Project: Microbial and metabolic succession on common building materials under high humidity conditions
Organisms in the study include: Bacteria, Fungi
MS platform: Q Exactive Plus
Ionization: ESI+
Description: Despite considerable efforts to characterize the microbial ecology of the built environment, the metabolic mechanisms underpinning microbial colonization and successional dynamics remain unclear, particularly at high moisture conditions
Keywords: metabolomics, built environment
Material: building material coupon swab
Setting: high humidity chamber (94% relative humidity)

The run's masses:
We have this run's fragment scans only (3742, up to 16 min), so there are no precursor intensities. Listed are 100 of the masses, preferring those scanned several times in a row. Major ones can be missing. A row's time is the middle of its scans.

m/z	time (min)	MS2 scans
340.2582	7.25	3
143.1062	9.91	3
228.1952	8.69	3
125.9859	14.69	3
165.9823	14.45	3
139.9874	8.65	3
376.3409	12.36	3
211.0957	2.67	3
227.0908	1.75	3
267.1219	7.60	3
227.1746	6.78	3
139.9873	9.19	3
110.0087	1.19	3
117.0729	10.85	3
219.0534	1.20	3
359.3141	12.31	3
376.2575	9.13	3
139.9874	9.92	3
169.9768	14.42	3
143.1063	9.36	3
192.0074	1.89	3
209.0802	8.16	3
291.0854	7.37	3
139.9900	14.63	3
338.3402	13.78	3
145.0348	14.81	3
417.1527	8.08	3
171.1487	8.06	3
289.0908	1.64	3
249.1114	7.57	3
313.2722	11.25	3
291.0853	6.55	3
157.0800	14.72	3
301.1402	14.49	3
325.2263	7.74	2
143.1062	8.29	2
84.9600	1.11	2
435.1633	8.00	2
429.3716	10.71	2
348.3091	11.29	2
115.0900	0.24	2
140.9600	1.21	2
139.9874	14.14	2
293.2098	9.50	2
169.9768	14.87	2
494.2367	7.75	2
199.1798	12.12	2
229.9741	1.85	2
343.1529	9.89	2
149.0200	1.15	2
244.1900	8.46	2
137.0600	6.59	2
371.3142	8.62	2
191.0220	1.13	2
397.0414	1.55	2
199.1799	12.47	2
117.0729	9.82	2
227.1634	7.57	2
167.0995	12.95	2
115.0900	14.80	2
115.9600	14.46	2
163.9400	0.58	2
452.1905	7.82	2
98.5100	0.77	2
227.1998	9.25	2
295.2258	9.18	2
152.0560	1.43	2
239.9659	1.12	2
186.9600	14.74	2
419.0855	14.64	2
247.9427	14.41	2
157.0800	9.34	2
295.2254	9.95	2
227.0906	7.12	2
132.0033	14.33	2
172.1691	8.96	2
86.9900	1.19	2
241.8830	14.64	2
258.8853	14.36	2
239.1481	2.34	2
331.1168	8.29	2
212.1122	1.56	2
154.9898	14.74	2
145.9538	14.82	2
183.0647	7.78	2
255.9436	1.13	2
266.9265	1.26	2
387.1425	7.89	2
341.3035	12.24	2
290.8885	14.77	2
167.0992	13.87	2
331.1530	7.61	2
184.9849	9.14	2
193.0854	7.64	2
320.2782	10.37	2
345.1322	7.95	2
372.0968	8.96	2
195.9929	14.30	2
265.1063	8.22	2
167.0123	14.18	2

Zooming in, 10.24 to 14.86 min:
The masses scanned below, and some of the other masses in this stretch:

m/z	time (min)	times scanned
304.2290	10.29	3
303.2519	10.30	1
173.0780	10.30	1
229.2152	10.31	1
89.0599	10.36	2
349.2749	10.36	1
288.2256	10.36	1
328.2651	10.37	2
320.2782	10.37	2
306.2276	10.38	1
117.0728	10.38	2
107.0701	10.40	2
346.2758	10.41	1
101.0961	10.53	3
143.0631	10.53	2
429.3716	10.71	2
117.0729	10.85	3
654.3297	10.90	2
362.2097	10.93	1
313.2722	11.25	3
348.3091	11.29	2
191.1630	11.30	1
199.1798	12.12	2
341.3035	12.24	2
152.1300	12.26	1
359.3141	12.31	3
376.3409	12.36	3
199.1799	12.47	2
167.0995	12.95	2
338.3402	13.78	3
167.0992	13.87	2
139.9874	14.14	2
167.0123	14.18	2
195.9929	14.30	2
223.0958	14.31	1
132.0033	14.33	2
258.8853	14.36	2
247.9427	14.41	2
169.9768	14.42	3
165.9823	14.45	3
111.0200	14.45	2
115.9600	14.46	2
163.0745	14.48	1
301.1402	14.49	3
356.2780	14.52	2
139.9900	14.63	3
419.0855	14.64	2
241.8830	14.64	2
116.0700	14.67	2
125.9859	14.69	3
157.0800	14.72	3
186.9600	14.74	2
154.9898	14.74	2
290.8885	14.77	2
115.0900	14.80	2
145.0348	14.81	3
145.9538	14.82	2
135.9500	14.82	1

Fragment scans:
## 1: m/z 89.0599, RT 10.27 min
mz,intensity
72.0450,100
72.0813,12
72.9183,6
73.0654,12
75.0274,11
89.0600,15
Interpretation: Ion formula probably C4H9O2+. Possibly formed in the source. Much of the strong signal is not assigned to this ion.

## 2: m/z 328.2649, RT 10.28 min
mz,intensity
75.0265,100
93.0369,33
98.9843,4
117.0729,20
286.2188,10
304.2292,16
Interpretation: Tentative formulas, best first: C19H38NOS+, score 0.13. Neutral losses: C3H6 to 286.2188.

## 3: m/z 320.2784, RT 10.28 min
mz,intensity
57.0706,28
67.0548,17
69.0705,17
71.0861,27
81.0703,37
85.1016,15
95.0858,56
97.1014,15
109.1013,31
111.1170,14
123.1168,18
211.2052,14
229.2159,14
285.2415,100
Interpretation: Likely formula C17H34O4 ([M+NH4]+, ion C17H38NO4+). Estimated probability 0.99. Class: Glycerolipids.
Assigned peaks: 57.0706 C4H9+; 67.0548 C5H7+; 69.0705 C5H9+; 71.0861 C5H11+; 81.0703 C6H9+; 85.1016 C6H13+; 95.0858 C7H11+; 97.1014 C7H13+; 109.1013 C8H13+; 111.1170 C8H15+; 123.1168 C9H15+; 211.2052 C14H27O+; 229.2159 C14H29O2+ loss of C3H9NO2; 285.2415 C17H33O3+ loss of H2O + NH3

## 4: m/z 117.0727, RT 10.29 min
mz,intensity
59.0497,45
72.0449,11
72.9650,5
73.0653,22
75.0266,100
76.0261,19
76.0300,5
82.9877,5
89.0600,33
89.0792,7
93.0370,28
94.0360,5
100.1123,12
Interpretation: Neutral losses: C3H6 to 75.0266.

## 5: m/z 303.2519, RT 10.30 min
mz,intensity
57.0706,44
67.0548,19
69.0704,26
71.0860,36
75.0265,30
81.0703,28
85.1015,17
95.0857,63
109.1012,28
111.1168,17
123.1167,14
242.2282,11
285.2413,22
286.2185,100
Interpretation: Comes out with scan 3, and together they fit one molecule, C17H34O4, as [M+NH4]+ there and [M+H]+ here. So this ion is probably C17H35O4+.
Assigned peaks: 57.0706 C4H9+; 67.0548 C5H7+; 69.0704 C5H9+; 71.0860 C5H11+; 81.0703 C6H9+; 85.1015 C6H13+; 95.0857 C7H11+; 109.1012 C8H13+; 111.1168 C8H15+; 123.1167 C9H15+; 285.2413 C17H33O3+ loss of H2O

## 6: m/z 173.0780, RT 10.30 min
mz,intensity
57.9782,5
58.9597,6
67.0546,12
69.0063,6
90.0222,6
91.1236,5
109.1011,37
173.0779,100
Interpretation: No confident match or formula.

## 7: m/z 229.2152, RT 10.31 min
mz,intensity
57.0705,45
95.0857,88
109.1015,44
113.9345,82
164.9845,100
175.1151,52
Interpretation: Likely formula C14H28O2 ([M+H]+, ion C14H29O2+).

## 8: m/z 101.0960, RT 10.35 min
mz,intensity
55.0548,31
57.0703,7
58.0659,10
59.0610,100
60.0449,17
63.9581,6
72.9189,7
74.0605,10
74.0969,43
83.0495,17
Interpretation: Likely formula C6H12O ([M+H]+, ion C6H13O+). Much of the strong signal is not assigned to this ion.

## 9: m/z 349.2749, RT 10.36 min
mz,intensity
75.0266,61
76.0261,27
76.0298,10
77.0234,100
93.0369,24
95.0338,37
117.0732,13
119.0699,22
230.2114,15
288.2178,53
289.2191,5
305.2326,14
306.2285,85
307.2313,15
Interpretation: By mass alone: 119.0699 C5H11O3+, 77.0234 C2H5O3+.

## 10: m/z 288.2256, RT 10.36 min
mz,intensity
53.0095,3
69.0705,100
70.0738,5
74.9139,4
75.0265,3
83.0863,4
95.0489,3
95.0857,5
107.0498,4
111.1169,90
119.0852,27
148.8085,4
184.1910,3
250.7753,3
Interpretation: Tentative formulas, best first: C14H30N3O3+, score 0.14. By mass alone: 69.0705 C5H9+.

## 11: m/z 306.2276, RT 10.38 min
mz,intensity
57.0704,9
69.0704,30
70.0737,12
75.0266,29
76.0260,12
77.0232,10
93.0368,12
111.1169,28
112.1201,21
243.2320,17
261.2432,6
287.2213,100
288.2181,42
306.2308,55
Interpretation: Neutral losses: H2O to 288.2181. By mass alone: 111.1169 C8H15+, 77.0232 C2H5O3+, 69.0704 C5H9+, 57.0704 C4H9+.

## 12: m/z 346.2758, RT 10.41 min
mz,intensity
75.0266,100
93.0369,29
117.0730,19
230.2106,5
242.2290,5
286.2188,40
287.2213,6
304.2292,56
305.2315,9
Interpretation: Tentative formulas, best first: C19H40NO2S+, score 0.18. Neutral losses: C3H6 to 304.2292.

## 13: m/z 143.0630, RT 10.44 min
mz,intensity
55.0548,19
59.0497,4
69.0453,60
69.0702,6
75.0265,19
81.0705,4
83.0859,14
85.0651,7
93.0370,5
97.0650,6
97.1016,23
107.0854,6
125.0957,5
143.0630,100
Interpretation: Ion formula probably C6H11N2S+. This spectrum alone may not be enough to confirm it. Estimated probability 0.74.
Assigned peaks: 55.0548 C4H7+ loss of C2H4N2S; 69.0453 C3H5N2+ loss of C3H6S; 69.0702 C5H9+ loss of CH2N2S; 75.0265 C3H7S+ loss of C3H4N2; 81.0705 C6H9+ loss of H2N2S; 83.0859 C6H11+ loss of N2S; 143.0630 C6H11N2S+ (precursor)
Ranked candidates for C6H10N2S [M+H]+: 3-imidazol-1-ylpropane-1-thiol, SCCCn1ccnc1: 0.26; not listed: 0.74

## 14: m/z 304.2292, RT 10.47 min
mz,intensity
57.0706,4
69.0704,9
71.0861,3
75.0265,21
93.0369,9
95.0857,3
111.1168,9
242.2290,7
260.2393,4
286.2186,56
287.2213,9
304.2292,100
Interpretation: Tentative formulas, best first: C16H34NO2S+, score 0.45. Neutral losses: H2O to 286.2186. By mass alone: 111.1168 C8H15+, 71.0861 C5H11+, 69.0704 C5H9+, 57.0706 C4H9+.

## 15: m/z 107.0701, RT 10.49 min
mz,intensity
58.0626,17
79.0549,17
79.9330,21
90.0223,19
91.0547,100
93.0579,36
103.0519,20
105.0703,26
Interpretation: Composition C4H11O3+; not identified further. A better scan would help confirm this. Much of the strong signal is not assigned to this ion.

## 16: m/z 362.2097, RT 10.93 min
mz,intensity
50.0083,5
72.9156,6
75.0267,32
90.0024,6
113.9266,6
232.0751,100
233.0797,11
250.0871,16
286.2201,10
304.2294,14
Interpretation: [M+H]+ of C24H27NO2; best candidate, uncertain: Octocrylene, CCCCC(CC)COC(=O)C(C#N)=C(c1ccccc1)c1ccccc1. Estimated probability 0.68. Class: Benzene and substituted derivatives.
Assigned peaks: 232.0751 C16H10NO+; 250.0871 C16H12NO2+
Ranked candidates for C24H27NO2 [M+H]+: Octocrylene, CCCCC(CC)COC(=O)C(C#N)=C(c1ccccc1)c1ccccc1: 0.68; octan-2-yl 2-cyano-3,3-diphenylprop-2-enoate, CCCCCCC(C)OC(=O)C(C#N)=C(c1ccccc1)c1ccccc1: 0.05; octyl 2-cyano-3,3-diphenylprop-2-enoate, CCCCCCCCOC(=O)C(C#N)=C(c1ccccc1)c1ccccc1: 0.03; 2-ethylhexyl 2-isocyano-3,3-diphenylprop-2-enoate, [C-]#[N+]C(C(=O)OCC(CC)CCCC)=C(c1ccccc1)c1ccccc1: 0.03; not listed: 0.21

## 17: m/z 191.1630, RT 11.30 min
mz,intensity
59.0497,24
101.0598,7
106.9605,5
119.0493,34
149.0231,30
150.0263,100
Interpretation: Ion formula probably C10H23O3+. Much of the strong signal is not assigned to this ion.

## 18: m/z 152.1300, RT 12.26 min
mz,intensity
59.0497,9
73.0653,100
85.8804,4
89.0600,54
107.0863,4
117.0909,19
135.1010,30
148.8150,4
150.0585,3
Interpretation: No annotation.

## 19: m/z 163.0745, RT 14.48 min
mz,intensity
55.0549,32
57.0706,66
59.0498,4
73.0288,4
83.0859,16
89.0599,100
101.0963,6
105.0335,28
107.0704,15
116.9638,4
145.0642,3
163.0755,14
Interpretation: Composition C10H11O2+; not identified further.

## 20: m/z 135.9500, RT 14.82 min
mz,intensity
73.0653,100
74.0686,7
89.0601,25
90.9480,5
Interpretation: No annotation.

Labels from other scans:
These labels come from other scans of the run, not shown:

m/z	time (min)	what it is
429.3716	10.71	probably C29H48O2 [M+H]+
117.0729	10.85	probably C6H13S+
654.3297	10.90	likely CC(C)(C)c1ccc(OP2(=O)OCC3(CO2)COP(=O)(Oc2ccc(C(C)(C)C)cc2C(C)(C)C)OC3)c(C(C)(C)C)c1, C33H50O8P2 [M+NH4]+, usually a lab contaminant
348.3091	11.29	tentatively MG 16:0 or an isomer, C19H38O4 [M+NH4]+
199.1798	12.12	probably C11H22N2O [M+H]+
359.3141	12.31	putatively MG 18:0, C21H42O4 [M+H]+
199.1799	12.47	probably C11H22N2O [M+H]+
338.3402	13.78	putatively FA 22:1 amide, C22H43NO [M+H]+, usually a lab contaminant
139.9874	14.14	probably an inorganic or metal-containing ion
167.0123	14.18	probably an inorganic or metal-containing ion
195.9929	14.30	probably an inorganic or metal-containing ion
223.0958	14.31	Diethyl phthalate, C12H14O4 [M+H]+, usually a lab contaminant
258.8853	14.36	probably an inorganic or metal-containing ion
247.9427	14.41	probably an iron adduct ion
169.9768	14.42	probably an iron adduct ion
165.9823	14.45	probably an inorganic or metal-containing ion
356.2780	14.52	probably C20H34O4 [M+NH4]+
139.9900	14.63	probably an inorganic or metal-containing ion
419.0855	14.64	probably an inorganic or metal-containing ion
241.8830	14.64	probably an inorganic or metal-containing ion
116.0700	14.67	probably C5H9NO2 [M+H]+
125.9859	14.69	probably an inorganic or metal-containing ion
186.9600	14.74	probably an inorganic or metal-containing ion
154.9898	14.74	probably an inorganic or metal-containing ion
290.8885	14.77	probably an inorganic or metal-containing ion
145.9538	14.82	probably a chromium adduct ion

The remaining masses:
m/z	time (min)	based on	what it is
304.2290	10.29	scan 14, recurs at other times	unknown (perhaps background, or a peak's tail)
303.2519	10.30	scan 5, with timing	probably [M+H]+ of the molecule that gives 320.2782 (C17H34O4)
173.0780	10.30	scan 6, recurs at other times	unknown (perhaps background, or a peak's tail)
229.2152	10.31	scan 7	probably C14H28O2 [M+H]+
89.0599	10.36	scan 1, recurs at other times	tentatively C4H9O2+ (the spectrum may be mixed) (perhaps background, or a peak's tail)
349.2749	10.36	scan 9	unknown
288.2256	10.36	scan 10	unknown
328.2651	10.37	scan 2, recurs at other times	unknown (perhaps background, or a peak's tail)
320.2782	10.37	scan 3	probably C17H34O4 [M+NH4]+
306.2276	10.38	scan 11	unknown
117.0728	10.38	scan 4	unknown
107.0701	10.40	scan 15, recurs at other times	probably C4H11O3+ (the spectrum may be mixed) (perhaps background, or a peak's tail)
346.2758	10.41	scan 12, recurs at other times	unknown (perhaps background, or a peak's tail)
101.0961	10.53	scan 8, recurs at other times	probably C6H12O [M+H]+ (the spectrum may be mixed) (perhaps background, or a peak's tail)
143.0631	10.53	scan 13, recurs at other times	tentatively C6H11N2S+ (perhaps background, or a peak's tail)
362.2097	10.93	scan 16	tentatively Octocrylene, C24H27NO2 [M+H]+, usually a lab contaminant
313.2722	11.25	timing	probably [M+H-H2O]+ of the molecule that gives 348.3091 (tentatively MG 16:0 or an isomer)
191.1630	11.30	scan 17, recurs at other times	tentatively C10H23O3+ (the spectrum may be mixed) (perhaps background, or a peak's tail)
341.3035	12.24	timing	probably [M+H-H2O]+ of the molecule that gives 359.3141 (putatively MG 18:0)
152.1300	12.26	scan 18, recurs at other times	unknown (perhaps background, or a peak's tail)
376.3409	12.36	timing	probably [M+NH4]+ of the molecule that gives 359.3141 (putatively MG 18:0)
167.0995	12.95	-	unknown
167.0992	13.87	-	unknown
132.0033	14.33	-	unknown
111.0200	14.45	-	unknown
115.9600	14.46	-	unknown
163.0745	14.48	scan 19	probably C10H11O2+
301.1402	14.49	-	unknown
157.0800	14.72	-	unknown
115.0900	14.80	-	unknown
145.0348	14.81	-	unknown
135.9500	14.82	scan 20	unknown

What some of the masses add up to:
- At 10.37 min, 2 masses probably come from one molecule, C17H34O4: 320.2782 [M+NH4]+ and 303.2519 [M+H]+.
- At 11.29 min, 2 masses probably come from one molecule, tentatively MG 16:0 or an isomer (C19H38O4): 348.3091 [M+NH4]+ and 313.2722 [M+H-H2O]+.
- At 12.31 min, 3 masses probably come from one molecule, putatively MG 18:0 (C21H42O4): 359.3141 [M+H]+, 376.3409 [M+NH4]+ and 341.3035 [M+H-H2O]+.